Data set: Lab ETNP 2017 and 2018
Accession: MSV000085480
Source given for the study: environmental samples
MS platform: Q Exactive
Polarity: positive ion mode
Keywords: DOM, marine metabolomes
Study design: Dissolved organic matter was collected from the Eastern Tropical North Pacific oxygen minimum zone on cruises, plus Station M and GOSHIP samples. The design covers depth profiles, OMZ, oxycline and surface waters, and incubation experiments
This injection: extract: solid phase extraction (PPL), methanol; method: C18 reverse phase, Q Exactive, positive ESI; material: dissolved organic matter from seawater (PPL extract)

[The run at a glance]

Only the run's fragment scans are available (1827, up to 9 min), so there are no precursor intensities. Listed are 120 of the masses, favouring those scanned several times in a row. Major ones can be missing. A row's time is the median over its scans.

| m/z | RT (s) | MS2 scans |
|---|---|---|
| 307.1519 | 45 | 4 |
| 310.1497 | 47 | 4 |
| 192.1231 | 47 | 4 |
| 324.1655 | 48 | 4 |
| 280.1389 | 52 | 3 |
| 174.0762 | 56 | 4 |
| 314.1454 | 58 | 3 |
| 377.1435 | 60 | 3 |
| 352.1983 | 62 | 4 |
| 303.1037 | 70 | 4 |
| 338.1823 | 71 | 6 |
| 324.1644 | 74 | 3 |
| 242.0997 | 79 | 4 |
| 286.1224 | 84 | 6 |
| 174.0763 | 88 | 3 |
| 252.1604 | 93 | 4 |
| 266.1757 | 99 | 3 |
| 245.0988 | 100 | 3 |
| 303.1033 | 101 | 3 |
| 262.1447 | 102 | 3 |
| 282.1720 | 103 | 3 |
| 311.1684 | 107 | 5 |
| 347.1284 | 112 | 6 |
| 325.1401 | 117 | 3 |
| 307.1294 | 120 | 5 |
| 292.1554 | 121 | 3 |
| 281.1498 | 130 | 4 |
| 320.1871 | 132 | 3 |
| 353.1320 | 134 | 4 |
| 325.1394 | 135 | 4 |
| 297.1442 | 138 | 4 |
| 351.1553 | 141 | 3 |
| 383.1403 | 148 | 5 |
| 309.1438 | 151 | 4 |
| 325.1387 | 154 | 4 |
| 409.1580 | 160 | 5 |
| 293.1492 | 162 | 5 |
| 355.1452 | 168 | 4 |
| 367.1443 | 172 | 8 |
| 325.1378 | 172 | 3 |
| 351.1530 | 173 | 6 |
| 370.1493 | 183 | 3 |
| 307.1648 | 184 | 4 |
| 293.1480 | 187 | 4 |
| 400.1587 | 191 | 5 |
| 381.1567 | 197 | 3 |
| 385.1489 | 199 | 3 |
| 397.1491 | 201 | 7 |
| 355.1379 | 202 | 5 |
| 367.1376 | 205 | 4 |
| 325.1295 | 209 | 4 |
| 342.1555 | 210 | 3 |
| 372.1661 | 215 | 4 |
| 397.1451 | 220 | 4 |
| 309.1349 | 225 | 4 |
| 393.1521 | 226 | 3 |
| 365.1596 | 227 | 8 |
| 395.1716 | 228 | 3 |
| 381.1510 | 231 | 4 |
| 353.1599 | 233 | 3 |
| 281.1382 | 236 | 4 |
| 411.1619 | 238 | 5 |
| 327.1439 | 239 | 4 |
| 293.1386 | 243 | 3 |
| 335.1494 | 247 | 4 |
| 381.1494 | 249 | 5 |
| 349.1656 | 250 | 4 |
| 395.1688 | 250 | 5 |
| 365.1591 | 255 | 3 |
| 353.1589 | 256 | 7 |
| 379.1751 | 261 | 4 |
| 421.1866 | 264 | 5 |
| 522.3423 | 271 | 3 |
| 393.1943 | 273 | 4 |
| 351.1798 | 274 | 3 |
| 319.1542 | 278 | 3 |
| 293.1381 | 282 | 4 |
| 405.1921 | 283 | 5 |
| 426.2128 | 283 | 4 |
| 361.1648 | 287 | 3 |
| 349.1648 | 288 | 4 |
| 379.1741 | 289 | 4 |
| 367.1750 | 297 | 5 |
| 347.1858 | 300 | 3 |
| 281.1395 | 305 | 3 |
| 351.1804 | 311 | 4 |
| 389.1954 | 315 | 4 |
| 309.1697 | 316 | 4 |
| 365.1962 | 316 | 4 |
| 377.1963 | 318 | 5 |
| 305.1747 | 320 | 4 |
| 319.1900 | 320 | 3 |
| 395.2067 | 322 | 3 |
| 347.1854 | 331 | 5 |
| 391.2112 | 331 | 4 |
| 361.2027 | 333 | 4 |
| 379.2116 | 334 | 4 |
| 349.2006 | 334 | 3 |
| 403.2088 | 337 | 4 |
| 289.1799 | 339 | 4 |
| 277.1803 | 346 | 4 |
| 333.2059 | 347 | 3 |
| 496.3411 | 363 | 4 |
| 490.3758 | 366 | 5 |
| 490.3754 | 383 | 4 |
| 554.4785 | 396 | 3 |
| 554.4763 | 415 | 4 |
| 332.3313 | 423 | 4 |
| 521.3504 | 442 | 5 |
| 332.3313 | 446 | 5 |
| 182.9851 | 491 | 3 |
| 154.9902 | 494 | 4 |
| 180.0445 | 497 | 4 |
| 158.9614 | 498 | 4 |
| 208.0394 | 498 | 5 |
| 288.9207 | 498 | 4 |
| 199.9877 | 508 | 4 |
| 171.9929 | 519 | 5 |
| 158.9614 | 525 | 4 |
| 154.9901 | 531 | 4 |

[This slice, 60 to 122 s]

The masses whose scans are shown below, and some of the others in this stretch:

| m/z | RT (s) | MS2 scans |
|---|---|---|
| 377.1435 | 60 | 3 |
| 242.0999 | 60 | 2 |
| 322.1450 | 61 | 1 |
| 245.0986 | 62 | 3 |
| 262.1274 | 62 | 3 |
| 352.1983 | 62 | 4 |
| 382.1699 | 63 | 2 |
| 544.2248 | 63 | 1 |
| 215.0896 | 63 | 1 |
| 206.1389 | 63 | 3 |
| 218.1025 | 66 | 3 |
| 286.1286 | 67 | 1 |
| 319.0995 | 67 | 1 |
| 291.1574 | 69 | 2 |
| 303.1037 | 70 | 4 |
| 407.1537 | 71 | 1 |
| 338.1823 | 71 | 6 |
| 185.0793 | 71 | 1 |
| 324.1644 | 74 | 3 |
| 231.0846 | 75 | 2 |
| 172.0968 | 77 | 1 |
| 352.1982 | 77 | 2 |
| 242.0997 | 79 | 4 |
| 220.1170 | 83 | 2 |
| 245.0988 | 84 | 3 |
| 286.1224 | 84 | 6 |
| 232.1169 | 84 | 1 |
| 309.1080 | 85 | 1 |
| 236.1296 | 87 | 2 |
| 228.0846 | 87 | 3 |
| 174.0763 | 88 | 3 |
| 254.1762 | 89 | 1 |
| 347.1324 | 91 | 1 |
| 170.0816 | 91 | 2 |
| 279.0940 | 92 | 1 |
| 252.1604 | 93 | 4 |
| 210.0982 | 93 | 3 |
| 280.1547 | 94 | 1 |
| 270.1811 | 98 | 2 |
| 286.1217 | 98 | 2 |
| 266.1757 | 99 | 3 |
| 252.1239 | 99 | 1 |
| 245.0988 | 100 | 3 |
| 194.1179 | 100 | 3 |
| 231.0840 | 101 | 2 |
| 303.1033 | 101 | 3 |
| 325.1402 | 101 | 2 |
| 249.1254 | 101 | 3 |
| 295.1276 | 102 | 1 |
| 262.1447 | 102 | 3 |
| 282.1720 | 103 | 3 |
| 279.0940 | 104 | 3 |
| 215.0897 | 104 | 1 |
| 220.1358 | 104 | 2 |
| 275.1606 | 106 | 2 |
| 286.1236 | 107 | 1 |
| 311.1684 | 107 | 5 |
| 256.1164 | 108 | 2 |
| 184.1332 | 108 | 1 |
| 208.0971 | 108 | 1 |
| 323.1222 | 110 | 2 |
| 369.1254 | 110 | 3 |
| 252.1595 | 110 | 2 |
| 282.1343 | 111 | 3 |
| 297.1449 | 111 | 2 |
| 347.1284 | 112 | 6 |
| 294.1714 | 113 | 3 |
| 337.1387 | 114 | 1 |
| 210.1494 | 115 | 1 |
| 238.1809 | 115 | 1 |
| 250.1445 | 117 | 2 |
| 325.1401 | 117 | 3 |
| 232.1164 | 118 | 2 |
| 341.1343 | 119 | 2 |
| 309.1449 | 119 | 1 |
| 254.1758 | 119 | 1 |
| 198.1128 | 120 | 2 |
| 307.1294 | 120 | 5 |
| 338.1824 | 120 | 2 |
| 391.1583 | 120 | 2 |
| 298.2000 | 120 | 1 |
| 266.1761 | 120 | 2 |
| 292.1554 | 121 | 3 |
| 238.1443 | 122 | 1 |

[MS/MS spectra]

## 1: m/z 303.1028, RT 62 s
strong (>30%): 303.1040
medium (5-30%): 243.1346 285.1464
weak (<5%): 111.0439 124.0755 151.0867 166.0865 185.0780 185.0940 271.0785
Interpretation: Fragments with one fitting formula: 151.0867 C8H11N2O+, 124.0755 C7H10NO+.

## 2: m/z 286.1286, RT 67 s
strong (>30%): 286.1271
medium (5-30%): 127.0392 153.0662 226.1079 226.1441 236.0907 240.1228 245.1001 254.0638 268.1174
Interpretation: Ion formula probably C13H20NO6+. Estimated probability 0.86.
Assigned peaks:
m/z 127.0392 C6H7O3+
m/z 226.1079 C11H16NO4+ loss of C2H4O2
m/z 240.1228 C12H18NO4+ loss of CH2O2
m/z 268.1174 C13H18NO5+ loss of H2O
m/z 286.1271 precursor

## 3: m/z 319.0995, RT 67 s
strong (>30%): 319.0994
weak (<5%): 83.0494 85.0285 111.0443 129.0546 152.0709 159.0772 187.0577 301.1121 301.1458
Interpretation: Likely formula C11H20O9 ([M+Na]+, ion C11H20NaO9+). This ion alone may not settle the call. Estimated probability 0.90.
Assigned peaks:
m/z 83.0494 C5H7O+
m/z 85.0285 C4H5O2+
m/z 111.0443 C6H7O2+
m/z 129.0546 C6H9O3+
m/z 187.0577 C6H12NaO5+
m/z 319.0994 precursor

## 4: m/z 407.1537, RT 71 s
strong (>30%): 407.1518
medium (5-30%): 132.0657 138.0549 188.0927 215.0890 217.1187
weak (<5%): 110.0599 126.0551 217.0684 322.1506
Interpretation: Fragments with one fitting formula: 138.0549 C7H8NO2+, 132.0657 C5H10NO3+, 126.0551 C6H8NO2+, 110.0599 C6H8NO+.

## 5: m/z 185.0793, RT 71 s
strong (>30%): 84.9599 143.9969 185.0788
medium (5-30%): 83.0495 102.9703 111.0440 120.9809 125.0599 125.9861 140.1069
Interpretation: Fragments with one fitting formula: 125.0599 C7H9O2+, 111.0440 C6H7O2+, 83.0495 C5H7O+.

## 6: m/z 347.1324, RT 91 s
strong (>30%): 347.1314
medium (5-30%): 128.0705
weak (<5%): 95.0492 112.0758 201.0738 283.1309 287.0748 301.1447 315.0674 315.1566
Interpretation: Neutral losses: C6H10O4 to 201.0738. Fragments with one fitting formula: 128.0705 C6H10NO2+, 112.0758 C6H10NO+, 95.0492 C6H7O+.

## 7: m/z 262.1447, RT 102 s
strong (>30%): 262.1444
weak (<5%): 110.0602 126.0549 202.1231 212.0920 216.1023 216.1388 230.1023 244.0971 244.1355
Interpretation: The ion is C15H20NO3+. A better scan would help confirm this. Estimated probability 0.91.
Assigned peaks:
m/z 110.0602 C6H8NO+
m/z 126.0549 C6H8NO2+
m/z 202.1231 C13H16NO+ loss of C2H4O2
m/z 216.1023 C13H14NO2+ loss of C2H6O
m/z 216.1388 C14H18NO+ loss of CH2O2
m/z 262.1444 precursor

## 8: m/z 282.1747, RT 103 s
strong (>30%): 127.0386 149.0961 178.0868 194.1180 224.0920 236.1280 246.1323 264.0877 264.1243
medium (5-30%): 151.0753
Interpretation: No annotation.

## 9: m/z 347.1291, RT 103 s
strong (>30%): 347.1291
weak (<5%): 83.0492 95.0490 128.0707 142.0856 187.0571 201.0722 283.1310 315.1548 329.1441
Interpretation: Neutral losses: C6H10O4 to 201.0722. Fragments with one fitting formula: 128.0707 C6H10NO2+, 95.0490 C6H7O+, 83.0492 C5H7O+.

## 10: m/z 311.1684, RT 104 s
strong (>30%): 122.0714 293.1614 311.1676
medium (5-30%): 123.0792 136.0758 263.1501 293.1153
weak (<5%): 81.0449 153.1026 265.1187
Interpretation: Unknown.

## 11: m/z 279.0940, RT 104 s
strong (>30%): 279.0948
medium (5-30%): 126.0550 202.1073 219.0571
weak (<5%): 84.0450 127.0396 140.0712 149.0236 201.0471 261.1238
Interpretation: Ion formula probably C18H16OP+. A better scan would help confirm this.

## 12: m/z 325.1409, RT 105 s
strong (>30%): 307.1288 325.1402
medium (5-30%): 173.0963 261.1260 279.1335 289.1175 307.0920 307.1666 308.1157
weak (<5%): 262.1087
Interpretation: Ion formula probably C15H21N2O6+. A better scan would help confirm this. Estimated probability 0.70.
Assigned peaks:
m/z 173.0963 C12H13O+
m/z 279.1335 C14H19N2O4+ loss of CH2O2
m/z 289.1175 C15H17N2O4+ loss of 2 H2O
m/z 307.1288 C15H19N2O5+ loss of H2O
m/z 325.1402 precursor

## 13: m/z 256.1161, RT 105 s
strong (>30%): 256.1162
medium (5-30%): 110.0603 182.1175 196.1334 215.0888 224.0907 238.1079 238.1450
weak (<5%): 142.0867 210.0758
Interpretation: Neutral losses: CH4O to 224.0907. Fragments with one fitting formula: 142.0867 C7H12NO2+.

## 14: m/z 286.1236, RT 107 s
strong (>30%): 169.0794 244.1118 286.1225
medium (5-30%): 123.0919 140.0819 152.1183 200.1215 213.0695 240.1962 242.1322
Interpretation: Fragments with one fitting formula: 152.1183 C8H14N3+, 140.0819 C6H10N3O+, 123.0919 C7H11N2+.

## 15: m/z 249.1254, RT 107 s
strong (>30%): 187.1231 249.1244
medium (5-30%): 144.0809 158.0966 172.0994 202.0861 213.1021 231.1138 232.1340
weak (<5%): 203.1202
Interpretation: Neutral losses: H2O to 231.1138. Fragments with one fitting formula: 158.0966 C11H12N+, 144.0809 C10H10N+.

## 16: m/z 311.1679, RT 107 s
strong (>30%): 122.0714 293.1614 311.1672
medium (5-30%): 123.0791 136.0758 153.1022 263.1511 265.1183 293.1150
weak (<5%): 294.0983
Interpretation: Fragments with one fitting formula: 153.1022 C8H13N2O+.

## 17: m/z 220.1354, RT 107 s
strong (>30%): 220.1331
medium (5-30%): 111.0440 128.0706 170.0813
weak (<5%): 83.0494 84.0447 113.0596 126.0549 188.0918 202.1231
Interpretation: Fragments with one fitting formula: 84.0447 C4H6NO+, 83.0494 C5H7O+. Commonly read as 84.0447 (glutamate or glutamine fragment), though other structures fit.

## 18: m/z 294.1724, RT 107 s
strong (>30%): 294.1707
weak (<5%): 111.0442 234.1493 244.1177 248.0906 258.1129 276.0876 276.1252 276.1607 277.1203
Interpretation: Neutral losses: H2O to 276.1607.

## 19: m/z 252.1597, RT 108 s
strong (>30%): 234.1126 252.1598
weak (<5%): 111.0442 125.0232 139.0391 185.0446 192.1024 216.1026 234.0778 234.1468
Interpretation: Ion formula probably C14H22NO3+. A better scan would help confirm this.

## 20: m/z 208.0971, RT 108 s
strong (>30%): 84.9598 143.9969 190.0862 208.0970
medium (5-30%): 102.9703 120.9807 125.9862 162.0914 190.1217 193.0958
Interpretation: Ion formula probably C11H14NO3+. The call may need more than this one scan.

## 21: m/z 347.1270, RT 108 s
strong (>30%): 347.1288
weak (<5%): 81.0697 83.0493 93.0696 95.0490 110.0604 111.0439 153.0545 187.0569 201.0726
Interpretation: Fragments with one fitting formula: 153.0545 C8H9O3+, 111.0439 C6H7O2+, 110.0604 C6H8NO+, 95.0490 C6H7O+, 93.0696 C7H9+, 83.0493 C5H7O+, 81.0697 C6H9+.

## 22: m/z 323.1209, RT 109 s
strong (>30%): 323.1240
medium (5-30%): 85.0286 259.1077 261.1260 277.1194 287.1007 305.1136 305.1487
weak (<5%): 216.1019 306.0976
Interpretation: Ion formula probably C15H19N2O6+. Estimated probability 0.80.
Assigned peaks:
m/z 85.0286 C4H5O2+
m/z 216.1019 C13H14NO2+
m/z 259.1077 C14H15N2O3+ loss of CH2O2 + H2O
m/z 277.1194 C14H17N2O4+ loss of CH2O2
m/z 305.1136 C15H17N2O5+ loss of H2O
m/z 306.0976 C15H16NO6+ loss of NH3
m/z 323.1240 precursor

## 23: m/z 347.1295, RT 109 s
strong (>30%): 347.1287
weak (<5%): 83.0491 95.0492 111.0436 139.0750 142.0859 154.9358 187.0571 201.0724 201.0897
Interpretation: Neutral losses: C6H10O4 to 201.0724. Fragments with one fitting formula: 95.0492 C6H7O+, 83.0491 C5H7O+.

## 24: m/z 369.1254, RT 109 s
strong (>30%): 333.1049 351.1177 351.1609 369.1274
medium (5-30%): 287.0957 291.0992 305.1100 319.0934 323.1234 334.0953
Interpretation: Neutral losses: 2 H2O to 333.1049, CH2O2 + H2O to 305.1100.

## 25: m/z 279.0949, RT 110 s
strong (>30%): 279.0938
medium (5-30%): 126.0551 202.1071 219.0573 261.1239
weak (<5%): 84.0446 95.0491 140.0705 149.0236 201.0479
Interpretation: Fragments with one fitting formula: 140.0705 C7H10NO2+, 126.0551 C6H8NO2+, 95.0491 C6H7O+, 84.0446 C4H6NO+. Tentative formulas, best first: C11H14F3N2O3+, score 0.23.

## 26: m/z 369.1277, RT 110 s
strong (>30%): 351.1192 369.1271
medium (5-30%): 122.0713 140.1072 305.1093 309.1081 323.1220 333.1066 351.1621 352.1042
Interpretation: Neutral losses: 2 H2O to 333.1066, CH2O2 to 323.1220. Tentative formulas, best first: C16H21N2O8+, score 0.66; C15H18N6NaO4+, score 0.34. Top candidate: [M+H]+ of C16H20N2O8. If C16H21N2O8+: assigned ions: 352.1042 C16H18NO8+, 351.1192 C16H19N2O7+, 309.1081 C14H17N2O6+, 140.1072 C8H14NO+.

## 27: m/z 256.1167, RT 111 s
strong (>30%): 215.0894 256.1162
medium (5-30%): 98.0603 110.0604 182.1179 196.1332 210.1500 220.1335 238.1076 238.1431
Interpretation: Fragments with one fitting formula: 110.0604 C6H8NO+, 98.0603 C5H8NO+.

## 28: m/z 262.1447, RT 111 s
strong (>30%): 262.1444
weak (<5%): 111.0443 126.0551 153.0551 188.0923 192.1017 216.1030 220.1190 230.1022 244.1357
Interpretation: Ion formula probably C15H20NO3+. A better scan would help confirm this. Estimated probability 0.87.
Assigned peaks:
m/z 111.0443 C6H7O2+
m/z 126.0551 C6H8NO2+
m/z 153.0551 C8H9O3+
m/z 192.1017 C11H14NO2+ loss of C4H6O
m/z 216.1030 C13H14NO2+ loss of C2H6O
m/z 262.1444 precursor

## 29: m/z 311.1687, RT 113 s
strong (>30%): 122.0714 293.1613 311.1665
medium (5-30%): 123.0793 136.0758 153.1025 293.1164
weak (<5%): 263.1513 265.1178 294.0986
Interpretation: Fragments with one fitting formula: 153.1025 C8H13N2O+.

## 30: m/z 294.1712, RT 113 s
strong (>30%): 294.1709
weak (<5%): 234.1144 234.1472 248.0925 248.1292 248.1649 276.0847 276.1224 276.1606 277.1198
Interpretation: Ion formula probably C16H24NO4+. A better scan would help confirm this. Estimated probability 0.75.
Assigned peaks:
m/z 248.1292 C14H18NO3+ loss of C2H6O
m/z 248.1649 C15H22NO2+ loss of CH2O2
m/z 276.1606 C16H22NO3+ loss of H2O
m/z 294.1709 precursor

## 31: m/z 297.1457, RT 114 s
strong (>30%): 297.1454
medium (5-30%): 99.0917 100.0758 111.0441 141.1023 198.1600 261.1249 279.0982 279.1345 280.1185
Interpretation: Ion formula probably C14H21N2O5+. Estimated probability 0.75.
Assigned peaks:
m/z 99.0917 C5H11N2+
m/z 100.0758 C5H10NO+
m/z 111.0441 C6H7O2+
m/z 141.1023 C7H13N2O+
m/z 279.1345 C14H19N2O4+ loss of H2O
m/z 280.1185 C14H18NO5+ loss of NH3
m/z 297.1454 precursor

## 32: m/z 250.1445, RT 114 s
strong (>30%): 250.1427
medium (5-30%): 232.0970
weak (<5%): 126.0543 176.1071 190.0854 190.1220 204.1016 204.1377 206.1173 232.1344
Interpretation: The ion is C14H20NO3+. Estimated probability 1.00.
Assigned peaks:
m/z 126.0543 C6H8NO2+
m/z 176.1071 C11H14NO+ loss of C3H6O2
m/z 190.0854 C11H12NO2+ loss of C3H8O
m/z 190.1220 C12H16NO+ loss of C2H4O2
m/z 204.1016 C12H14NO2+ loss of C2H6O
m/z 204.1377 C13H18NO+ loss of CH2O2
m/z 206.1173 C12H16NO2+ loss of C2H4O
m/z 250.1427 precursor

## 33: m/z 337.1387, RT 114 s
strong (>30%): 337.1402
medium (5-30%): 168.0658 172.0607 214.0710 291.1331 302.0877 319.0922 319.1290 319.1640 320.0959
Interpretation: Ion formula probably C16H21N2O6+. Estimated probability 0.59.
Assigned peaks:
m/z 168.0658 C8H10NO3+
m/z 172.0607 C7H10NO4+
m/z 214.0710 C9H12NO5+
m/z 291.1331 C15H19N2O4+ loss of CH2O2
m/z 319.1290 C16H19N2O5+ loss of H2O
m/z 337.1402 precursor

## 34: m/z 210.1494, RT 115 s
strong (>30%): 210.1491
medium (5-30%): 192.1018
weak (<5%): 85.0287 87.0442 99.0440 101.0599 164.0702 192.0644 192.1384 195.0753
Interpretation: The ion is C12H20NO2+. Estimated probability 0.99.
Assigned peaks:
m/z 85.0287 C4H5O2+
m/z 87.0442 C4H7O2+
m/z 99.0440 C5H7O2+
m/z 101.0599 C5H9O2+
m/z 192.1384 C12H18NO+ loss of H2O
m/z 210.1491 precursor

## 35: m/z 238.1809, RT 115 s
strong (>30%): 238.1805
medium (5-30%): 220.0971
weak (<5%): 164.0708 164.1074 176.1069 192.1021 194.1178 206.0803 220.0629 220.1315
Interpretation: Fragments with one fitting formula: 164.1074 C10H14NO+.

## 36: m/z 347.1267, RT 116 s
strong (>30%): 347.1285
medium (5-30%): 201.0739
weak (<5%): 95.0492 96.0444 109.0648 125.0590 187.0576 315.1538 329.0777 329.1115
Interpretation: Fragments with one fitting formula: 109.0648 C7H9O+, 96.0444 C5H6NO+, 95.0492 C6H7O+.

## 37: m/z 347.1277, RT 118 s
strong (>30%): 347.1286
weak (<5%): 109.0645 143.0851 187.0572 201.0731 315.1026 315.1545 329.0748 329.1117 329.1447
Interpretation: Neutral losses: CH4O to 315.1026. Fragments with one fitting formula: 143.0851 C11H11+, 109.0645 C7H9O+.

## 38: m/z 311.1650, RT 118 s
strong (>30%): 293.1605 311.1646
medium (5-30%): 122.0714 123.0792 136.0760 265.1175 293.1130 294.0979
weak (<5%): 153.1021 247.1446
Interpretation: Fragments with one fitting formula: 153.1021 C8H13N2O+, 136.0760 C8H10NO+, 122.0714 C6H8N3+.

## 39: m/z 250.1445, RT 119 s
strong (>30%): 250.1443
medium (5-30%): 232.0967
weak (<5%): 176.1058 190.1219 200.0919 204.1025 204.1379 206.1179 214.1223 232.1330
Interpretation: The ion is C14H20NO3+. Estimated probability 1.00.
Assigned peaks:
m/z 190.1219 C12H16NO+ loss of C2H4O2
m/z 204.1025 C12H14NO2+ loss of C2H6O
m/z 204.1379 C13H18NO+ loss of CH2O2
m/z 206.1179 C12H16NO2+ loss of C2H4O
m/z 214.1223 C14H16NO+ loss of 2 H2O
m/z 232.1330 C14H18NO2+ loss of H2O
m/z 250.1443 precursor

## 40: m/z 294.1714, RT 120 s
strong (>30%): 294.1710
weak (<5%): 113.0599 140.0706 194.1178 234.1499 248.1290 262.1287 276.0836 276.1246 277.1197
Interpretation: Ion formula probably C16H24NO4+. A better scan would help confirm this. Estimated probability 0.65.
Assigned peaks:
m/z 113.0599 C6H9O2+
m/z 140.0706 C7H10NO2+
m/z 194.1178 C11H16NO2+
m/z 234.1499 C14H20NO2+ loss of C2H4O2
m/z 248.1290 C14H18NO3+ loss of C2H6O
m/z 294.1710 precursor

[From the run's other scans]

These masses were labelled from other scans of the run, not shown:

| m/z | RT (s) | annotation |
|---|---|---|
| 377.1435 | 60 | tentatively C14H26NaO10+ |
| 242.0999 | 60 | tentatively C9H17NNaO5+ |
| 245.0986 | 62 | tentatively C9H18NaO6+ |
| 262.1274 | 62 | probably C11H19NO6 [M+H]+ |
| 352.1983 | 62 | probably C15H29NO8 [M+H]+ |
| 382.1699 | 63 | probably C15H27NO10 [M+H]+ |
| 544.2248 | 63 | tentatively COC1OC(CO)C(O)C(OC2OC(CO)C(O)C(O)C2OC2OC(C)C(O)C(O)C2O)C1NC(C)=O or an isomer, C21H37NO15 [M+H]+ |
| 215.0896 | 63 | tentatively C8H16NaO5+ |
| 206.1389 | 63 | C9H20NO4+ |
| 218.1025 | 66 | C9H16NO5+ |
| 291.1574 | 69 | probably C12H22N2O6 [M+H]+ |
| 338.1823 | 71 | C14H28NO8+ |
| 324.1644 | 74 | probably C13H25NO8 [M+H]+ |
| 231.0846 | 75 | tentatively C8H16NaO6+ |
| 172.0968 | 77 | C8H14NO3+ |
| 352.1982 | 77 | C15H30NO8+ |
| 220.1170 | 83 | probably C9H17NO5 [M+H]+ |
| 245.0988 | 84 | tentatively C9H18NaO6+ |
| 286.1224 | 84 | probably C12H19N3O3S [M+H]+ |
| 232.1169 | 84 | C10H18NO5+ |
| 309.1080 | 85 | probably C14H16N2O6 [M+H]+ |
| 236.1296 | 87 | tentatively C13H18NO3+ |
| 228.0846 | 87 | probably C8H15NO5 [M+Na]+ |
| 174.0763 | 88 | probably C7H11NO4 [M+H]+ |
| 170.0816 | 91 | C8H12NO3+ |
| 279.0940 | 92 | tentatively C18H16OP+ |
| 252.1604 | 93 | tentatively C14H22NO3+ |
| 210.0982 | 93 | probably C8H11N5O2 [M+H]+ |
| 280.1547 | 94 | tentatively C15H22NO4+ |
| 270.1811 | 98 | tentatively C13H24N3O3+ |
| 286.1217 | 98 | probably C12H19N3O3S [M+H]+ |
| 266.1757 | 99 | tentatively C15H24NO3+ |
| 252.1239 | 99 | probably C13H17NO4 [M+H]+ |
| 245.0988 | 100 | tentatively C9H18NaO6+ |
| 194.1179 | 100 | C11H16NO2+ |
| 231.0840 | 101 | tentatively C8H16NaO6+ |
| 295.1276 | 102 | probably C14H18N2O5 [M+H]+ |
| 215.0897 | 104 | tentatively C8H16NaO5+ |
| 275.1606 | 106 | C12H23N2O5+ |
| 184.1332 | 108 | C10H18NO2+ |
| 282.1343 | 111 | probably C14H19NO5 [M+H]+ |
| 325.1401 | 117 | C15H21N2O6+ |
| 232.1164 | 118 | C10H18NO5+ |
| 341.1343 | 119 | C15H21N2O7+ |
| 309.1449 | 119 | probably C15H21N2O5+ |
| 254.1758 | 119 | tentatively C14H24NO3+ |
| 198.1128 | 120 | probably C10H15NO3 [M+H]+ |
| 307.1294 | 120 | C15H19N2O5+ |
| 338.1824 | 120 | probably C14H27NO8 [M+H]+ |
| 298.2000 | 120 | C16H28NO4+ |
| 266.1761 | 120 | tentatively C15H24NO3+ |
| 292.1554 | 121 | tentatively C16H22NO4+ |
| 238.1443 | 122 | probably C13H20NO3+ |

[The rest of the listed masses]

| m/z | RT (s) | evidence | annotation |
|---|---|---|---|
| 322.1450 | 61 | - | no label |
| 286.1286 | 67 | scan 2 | tentatively C13H20NO6+ |
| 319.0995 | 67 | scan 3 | probably C11H20O9 [M+Na]+ |
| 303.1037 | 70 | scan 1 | no label |
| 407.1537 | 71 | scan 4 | no label |
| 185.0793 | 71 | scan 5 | no label |
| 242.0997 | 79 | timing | probably [M+Na]+ of the molecule that gives 220.1170 (C9H17NO5) |
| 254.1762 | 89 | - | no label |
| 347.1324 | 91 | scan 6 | no label |
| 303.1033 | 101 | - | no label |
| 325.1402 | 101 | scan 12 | tentatively C15H21N2O6+ |
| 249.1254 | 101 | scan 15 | no label |
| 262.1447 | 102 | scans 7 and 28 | probably C15H20NO3+ |
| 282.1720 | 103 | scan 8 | no label |
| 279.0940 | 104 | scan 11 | tentatively C18H16OP+ |
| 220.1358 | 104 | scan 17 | no label |
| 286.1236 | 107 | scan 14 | no label |
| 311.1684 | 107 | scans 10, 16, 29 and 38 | no label |
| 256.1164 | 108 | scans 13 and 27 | no label |
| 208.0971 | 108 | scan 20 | tentatively C11H14NO3+ |
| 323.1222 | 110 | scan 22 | tentatively C15H19N2O6+ |
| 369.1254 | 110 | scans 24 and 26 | no label |
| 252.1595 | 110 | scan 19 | tentatively C14H22NO3+ |
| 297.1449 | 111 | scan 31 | tentatively C14H21N2O5+ |
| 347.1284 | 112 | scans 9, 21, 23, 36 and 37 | no label |
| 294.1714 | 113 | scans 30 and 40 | tentatively C16H24NO4+ |
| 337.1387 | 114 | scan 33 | tentatively C16H21N2O6+ |
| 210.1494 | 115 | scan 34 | C12H20NO2+ |
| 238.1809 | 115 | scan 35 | no label |
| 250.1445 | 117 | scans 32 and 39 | C14H20NO3+ |
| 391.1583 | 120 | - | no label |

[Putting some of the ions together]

- At 83 s, 2 masses probably come from one molecule, C9H17NO5: 220.1170 [M+H]+ and 242.0997 [M+Na]+.